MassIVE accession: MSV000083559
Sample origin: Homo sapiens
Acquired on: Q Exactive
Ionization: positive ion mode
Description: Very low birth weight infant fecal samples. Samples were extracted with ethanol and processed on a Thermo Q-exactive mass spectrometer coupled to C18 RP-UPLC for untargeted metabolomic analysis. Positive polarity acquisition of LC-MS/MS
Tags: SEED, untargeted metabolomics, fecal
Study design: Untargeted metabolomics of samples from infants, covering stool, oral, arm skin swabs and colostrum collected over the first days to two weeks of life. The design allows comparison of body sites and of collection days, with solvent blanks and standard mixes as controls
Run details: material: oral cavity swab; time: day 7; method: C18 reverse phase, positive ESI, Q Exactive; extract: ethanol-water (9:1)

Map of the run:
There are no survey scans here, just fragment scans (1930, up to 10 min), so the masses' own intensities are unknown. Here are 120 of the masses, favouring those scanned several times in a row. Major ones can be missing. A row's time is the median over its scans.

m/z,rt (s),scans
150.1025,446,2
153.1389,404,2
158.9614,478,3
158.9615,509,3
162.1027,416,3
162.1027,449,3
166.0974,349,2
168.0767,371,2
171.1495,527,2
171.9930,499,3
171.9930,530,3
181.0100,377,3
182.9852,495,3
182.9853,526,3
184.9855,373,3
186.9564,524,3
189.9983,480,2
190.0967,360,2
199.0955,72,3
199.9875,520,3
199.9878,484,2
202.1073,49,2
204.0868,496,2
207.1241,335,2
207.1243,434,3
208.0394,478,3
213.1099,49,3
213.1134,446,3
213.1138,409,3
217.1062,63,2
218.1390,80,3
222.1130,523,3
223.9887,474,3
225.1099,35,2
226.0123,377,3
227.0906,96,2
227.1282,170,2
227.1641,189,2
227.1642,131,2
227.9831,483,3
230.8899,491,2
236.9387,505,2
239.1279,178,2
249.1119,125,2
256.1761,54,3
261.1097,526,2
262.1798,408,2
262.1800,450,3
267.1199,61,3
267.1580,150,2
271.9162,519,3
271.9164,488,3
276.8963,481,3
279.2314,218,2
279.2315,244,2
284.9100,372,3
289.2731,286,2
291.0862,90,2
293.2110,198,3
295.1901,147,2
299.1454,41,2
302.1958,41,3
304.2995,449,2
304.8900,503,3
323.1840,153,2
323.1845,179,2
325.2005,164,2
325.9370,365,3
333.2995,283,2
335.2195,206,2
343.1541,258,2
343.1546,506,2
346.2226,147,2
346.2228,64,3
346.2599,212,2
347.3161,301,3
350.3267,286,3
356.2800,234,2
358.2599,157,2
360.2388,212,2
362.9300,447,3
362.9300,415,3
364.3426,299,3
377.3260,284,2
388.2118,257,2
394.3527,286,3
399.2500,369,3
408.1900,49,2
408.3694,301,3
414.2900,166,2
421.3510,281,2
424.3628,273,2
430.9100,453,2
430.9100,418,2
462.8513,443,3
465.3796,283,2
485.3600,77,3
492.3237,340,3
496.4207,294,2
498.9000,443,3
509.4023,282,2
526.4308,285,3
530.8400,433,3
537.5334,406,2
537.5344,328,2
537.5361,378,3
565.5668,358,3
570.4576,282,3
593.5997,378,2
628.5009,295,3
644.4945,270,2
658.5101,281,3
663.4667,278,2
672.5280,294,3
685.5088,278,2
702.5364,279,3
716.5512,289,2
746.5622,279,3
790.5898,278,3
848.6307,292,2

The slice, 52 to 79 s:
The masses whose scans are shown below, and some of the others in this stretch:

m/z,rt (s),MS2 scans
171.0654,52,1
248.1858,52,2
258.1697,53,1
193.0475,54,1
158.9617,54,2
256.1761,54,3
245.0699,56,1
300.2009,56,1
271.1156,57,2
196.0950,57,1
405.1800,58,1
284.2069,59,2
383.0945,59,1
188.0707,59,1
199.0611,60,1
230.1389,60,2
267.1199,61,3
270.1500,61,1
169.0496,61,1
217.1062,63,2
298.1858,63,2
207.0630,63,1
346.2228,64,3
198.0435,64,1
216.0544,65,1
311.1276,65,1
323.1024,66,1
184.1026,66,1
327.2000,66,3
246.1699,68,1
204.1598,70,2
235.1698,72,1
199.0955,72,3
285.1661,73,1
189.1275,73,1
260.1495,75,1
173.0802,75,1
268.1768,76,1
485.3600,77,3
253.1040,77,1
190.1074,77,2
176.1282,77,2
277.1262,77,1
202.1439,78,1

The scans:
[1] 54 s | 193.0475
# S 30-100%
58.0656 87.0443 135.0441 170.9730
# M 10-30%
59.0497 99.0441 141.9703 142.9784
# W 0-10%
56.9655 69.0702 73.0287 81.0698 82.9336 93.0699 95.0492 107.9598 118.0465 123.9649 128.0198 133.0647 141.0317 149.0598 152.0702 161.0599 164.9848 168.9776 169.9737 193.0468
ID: Ion C8H10NaO4+, likely [M+Na]+ of C8H10O4; structure open. This ion alone may not settle the call.
Peaks:
193.0468 = C8H10NaO4+ precursor
135.0441 = C8H7O2+
99.0441 = C5H7O2+ loss of C3H3NaO2
87.0443 = C4H7O2+ loss of C4H3NaO2
81.0698 = C6H9+ loss of C2HNaO4
73.0287 = C3H5O2+ loss of C5H5NaO2
59.0497 = C3H7O+ loss of C5H3NaO3

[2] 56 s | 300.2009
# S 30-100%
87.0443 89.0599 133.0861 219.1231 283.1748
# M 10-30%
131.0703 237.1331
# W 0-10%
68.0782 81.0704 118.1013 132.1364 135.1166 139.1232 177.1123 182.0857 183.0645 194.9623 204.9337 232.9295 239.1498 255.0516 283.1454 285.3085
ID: Likely Hexaethylene glycol, OCCOCCOCCOCCOCCOCCO (C12H26O7, [M+NH4]+). Likely class: Organooxygen compounds.
Candidates for C12H26O7 [M+NH4]+, with the chance of each:
Hexaethylene glycol, OCCOCCOCCOCCOCCOCCO 81%
something else 19%
Peaks:
283.1748 = C12H27O7+ loss of NH3
239.1498 = C10H23O6+ from *OCCOCCOCCOCCOCCO
237.1331 = C10H21O6+ from *OCCOCCOCCOCCOCCO
219.1231 = C10H19O5+
135.1166 = C10H15+
133.0861 = C6H13O3+ from *CCOCCOCCO
131.0703 = C6H11O3+
89.0599 = C4H9O2+ from *CCOCCO
87.0443 = C4H7O2+
81.0704 = C6H9+

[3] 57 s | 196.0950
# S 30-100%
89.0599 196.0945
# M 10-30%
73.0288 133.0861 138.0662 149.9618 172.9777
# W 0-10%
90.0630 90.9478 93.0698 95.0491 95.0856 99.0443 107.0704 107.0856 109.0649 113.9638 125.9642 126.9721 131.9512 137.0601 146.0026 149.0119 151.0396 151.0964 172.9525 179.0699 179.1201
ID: Tentative composition C8H15NNaO3+. This ion alone may not settle the call.
Peaks:
196.0945 = C8H15NNaO3+ precursor
137.0601 = C8H9O2+
133.0861 = C6H13O3+ loss of C2H2NNa
109.0649 = C7H9O+
107.0856 = C8H11+
107.0704 = C4H11O3+ loss of C4H4NNa
99.0443 = C5H7O2+ loss of C3H8NNaO
95.0856 = C7H11+ loss of CH4NNaO3
95.0491 = C6H7O+
93.0698 = C7H9+
89.0599 = C4H9O2+ loss of C4H6NNaO
73.0288 = C3H5O2+ loss of C5H10NNaO

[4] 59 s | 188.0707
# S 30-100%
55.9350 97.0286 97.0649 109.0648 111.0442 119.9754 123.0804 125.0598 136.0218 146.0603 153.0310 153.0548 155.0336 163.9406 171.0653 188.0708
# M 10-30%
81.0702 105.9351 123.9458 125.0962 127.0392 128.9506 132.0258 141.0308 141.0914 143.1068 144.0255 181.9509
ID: Ion formula C11H10NO2+; adduct and structure open. Some main peaks are unassigned, so the spectrum may be mixed.

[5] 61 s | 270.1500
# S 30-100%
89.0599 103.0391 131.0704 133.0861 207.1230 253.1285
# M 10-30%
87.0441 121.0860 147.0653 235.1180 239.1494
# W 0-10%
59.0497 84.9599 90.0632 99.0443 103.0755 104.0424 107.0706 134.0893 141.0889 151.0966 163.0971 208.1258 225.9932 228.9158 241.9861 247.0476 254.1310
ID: Tentative composition C17H20NO2+. This spectrum alone may not be enough to confirm it. Some main peaks are unassigned, so the spectrum may be mixed.

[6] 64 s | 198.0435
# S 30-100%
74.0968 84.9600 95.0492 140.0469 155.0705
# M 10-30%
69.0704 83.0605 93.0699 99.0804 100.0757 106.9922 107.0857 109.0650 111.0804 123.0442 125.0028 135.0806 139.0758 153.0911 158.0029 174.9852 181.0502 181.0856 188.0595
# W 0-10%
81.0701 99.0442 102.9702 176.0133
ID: By mass alone: 93.0699 C7H9+, 83.0605 C4H7N2+, 81.0701 C6H9+, 74.0968 C4H12N+, 69.0704 C5H9+. No formula scored well. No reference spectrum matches.

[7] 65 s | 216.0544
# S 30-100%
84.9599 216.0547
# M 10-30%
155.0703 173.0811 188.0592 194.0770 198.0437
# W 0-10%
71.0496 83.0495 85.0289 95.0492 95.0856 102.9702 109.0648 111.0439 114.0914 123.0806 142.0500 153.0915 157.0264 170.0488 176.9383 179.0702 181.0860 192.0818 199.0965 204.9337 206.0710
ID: Likely calcium adduct ion: CaC8H13N2ONa+.

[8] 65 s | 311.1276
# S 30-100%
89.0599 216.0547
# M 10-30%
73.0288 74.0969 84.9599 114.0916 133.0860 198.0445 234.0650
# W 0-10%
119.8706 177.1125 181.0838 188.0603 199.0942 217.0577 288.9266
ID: By mass alone: 114.0916 C6H12NO+, 89.0599 C4H9O2+, 74.0969 C4H12N+, 73.0288 C3H5O2+. No formula scored well. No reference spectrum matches.

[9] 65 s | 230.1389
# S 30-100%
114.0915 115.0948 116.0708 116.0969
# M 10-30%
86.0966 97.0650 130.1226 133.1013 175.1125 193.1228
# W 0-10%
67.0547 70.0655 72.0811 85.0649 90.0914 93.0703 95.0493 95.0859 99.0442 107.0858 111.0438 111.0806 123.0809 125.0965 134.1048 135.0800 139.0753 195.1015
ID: Tentative composition C11H20NO4+.
Peaks:
195.1015 = C11H15O3+ loss of H2O + NH3
139.0753 = C8H11O2+ loss of C3H9NO2
135.0800 = C9H11O+
133.1013 = C10H13+
123.0809 = C8H11O+ loss of C3H9NO3
111.0806 = C7H11O+ loss of C4H9NO3
111.0438 = C6H7O2+ loss of C5H13NO2
107.0858 = C8H11+ loss of C3H9NO4
99.0442 = C5H7O2+ loss of C6H13NO2
97.0650 = C6H9O+ loss of C5H11NO3
93.0703 = C7H9+ loss of C4H11NO4
85.0649 = C5H9O+ loss of C6H11NO3

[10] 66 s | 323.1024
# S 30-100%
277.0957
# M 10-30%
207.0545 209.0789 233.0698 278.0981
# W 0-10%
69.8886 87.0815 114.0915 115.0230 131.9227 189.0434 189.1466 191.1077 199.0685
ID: Reads as metal adduct ion.

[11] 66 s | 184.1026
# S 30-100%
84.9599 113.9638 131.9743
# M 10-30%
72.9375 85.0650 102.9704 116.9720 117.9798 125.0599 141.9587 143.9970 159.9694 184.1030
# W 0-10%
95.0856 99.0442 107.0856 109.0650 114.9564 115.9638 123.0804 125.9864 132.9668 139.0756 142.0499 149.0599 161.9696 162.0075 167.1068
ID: By mass alone: 107.0856 C8H11+. No formula scored well. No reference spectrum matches.

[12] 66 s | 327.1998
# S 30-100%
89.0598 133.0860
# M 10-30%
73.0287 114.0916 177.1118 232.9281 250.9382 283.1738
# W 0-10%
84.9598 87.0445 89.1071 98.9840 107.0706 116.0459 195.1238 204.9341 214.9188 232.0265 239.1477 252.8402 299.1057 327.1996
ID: Tentatively heptaethylene glycol, OCCOCCOCCOCCOCCOCCOCCO (C14H30O8, [M+H]+). Likely class: Organooxygen compounds.
Candidates for C14H30O8 [M+H]+, with the chance of each:
heptaethylene glycol, OCCOCCOCCOCCOCCOCCOCCO 56%
something else 44%
Peaks:
327.1996 = C14H31O8+ precursor
283.1738 = C12H27O7+ loss of C2H4O
177.1118 = C8H17O4+ loss of C6H14O4
133.0860 = C6H13O3+ loss of C8H18O5
89.0598 = C4H9O2+
87.0445 = C4H7O2+
73.0287 = C3H5O2+

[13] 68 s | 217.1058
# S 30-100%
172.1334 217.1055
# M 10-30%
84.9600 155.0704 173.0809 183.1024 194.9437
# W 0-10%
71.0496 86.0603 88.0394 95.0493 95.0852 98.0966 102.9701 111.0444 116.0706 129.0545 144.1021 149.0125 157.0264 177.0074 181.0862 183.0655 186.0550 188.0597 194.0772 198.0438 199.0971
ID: By mass alone: 111.0444 C6H7O2+, 98.0966 C6H12N+. No formula scored well. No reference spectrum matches.

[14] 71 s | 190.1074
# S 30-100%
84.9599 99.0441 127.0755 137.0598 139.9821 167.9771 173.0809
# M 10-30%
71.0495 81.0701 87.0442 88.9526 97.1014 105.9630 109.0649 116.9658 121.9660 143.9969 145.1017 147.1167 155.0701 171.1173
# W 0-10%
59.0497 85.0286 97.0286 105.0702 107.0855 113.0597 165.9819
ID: Ion C8H16NO4+, likely [M+NH4]+ of C8H12O4; structure open. Some main peaks are unassigned, so the spectrum may be mixed.

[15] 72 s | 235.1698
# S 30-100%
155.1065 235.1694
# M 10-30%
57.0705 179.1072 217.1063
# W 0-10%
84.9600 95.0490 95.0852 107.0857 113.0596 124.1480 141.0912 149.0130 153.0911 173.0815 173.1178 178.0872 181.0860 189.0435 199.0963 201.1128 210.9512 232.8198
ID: [M+H]+ of C15H22O2; a weak lead is 3,5-Ditert-butyl-4-hydroxybenzaldehyde, CC(C)(C)c1cc(C=O)cc(C(C)(C)C)c1O or something close to it.
Candidates for C15H22O2 [M+H]+, with the chance of each:
3,5-Ditert-butyl-4-hydroxybenzaldehyde, CC(C)(C)c1cc(C=O)cc(C(C)(C)C)c1O 39%
3,5-Di-tert-butylsalicylaldehyde, CC(C)(C)c1cc(C=O)c(O)c(C(C)(C)C)c1 35%
something else 26%
Peaks:
235.1694 = C15H23O2+ precursor
179.1072 = C11H15O2+ loss of C4H8
155.1065 = C9H15O2+ loss of C6H8
153.0911 = C9H13O2+ loss of C6H10
141.0912 = C8H13O2+ loss of C7H10
113.0596 = C6H9O2+ loss of C9H14
107.0857 = C8H11+ loss of C7H12O2
95.0852 = C7H11+ loss of C8H12O2
95.0490 = C6H7O+ loss of C9H16O
57.0705 = C4H9+ loss of C11H14O2

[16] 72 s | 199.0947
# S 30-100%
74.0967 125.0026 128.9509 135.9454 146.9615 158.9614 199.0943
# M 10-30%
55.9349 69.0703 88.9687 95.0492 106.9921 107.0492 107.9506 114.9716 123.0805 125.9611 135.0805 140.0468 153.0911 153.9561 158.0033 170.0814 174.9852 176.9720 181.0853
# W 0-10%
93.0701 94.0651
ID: Tentative composition C8H16NaO4+. This ion alone may not settle the call. Some main peaks are unassigned, so the spectrum may be mixed.

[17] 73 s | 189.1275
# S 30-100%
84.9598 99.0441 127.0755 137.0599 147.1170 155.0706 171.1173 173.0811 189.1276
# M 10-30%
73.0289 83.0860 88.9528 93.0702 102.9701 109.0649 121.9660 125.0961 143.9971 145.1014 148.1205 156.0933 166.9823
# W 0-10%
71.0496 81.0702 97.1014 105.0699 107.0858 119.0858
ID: Tentative composition C13H17O+. Some main peaks are unassigned, so the spectrum may be mixed.

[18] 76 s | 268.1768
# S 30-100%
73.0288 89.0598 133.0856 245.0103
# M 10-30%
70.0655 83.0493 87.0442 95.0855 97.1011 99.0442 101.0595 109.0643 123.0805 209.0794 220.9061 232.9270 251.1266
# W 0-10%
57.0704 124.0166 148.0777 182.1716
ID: Tentative composition C11H26NO6+. This scan alone may not settle the call.
Candidates for C11H22O6 [M+NH4]+, with the chance of each:
3-[2-[2-[2-(2-hydroxyethoxy)ethoxy]ethoxy]ethoxy]propanal, O=CCCOCCOCCOCCOCCO 21%
CCOCCOCCOCCOCCOC=O (in silico) 5%
2-[2-[2-[2-(oxiran-2-ylmethoxy)ethoxy]ethoxy]ethoxy]ethanol, OCCOCCOCCOCCOCC1CO1 3%
something else 71%
Peaks:
133.0856 = C6H13O3+ loss of C5H13NO3
123.0805 = C8H11O+
109.0643 = C7H9O+
101.0595 = C5H9O2+
99.0442 = C5H7O2+
97.1011 = C7H13+
95.0855 = C7H11+
89.0598 = C4H9O2+ loss of C7H17NO4
87.0442 = C4H7O2+
83.0493 = C5H7O+
73.0288 = C3H5O2+
57.0704 = C4H9+

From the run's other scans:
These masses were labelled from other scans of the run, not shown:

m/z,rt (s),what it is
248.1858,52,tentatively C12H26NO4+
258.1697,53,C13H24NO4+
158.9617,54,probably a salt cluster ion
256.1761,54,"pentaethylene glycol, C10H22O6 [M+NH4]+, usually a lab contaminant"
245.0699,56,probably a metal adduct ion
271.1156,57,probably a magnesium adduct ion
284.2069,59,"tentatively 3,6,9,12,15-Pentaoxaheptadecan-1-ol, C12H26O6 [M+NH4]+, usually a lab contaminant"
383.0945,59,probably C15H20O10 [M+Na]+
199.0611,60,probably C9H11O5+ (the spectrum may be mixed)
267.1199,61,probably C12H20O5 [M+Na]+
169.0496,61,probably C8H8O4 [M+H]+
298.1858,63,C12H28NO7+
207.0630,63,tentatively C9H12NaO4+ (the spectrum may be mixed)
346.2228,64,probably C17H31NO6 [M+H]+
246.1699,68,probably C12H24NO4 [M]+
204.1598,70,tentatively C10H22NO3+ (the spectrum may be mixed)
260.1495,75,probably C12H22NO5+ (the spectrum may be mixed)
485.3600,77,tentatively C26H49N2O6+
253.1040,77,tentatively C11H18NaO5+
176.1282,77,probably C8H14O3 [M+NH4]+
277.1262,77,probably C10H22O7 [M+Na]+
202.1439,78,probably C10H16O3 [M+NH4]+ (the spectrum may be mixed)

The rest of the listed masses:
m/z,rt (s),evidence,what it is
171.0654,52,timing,probably [M+H]+ of the molecule that gives 193.0475 (C8H10O4)
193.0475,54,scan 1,probably C8H10O4 [M+Na]+
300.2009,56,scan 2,"likely Hexaethylene glycol, C12H26O7 [M+NH4]+, usually a lab contaminant"
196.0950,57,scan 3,tentatively C8H15NNaO3+
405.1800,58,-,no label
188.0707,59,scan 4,probably C11H10NO2+ (the spectrum may be mixed)
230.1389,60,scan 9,tentatively C11H20NO4+
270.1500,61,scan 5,tentatively C17H20NO2+ (the spectrum may be mixed)
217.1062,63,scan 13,no label
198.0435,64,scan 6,no label
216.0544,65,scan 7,probably a calcium adduct ion
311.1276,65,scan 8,no label
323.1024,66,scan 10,probably a metal adduct ion
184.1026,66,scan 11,no label
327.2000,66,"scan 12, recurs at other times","tentatively heptaethylene glycol, C14H30O8 [M+H]+, usually a lab contaminant (perhaps background, or a peak's tail)"
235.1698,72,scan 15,"tentatively 3,5-Ditert-butyl-4-hydroxybenzaldehyde or an isomer, C15H22O2 [M+H]+, usually a lab contaminant"
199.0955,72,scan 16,tentatively C8H16NaO4+ (the spectrum may be mixed)
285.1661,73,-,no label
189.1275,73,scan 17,tentatively C13H17O+ (the spectrum may be mixed)
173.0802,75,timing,probably [M+H]+ of the molecule that gives 190.1074 (C8H12O4)
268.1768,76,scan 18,tentatively C11H26NO6+
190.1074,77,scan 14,probably C8H12O4 [M+NH4]+ (the spectrum may be mixed)

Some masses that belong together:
- At 54 s, 2 masses probably come from one molecule, C8H10O4: 193.0475 [M+Na]+ and 171.0654 [M+H]+.
- At 77 s, 2 masses probably come from one molecule, C8H12O4: 190.1074 [M+NH4]+ and 173.0802 [M+H]+.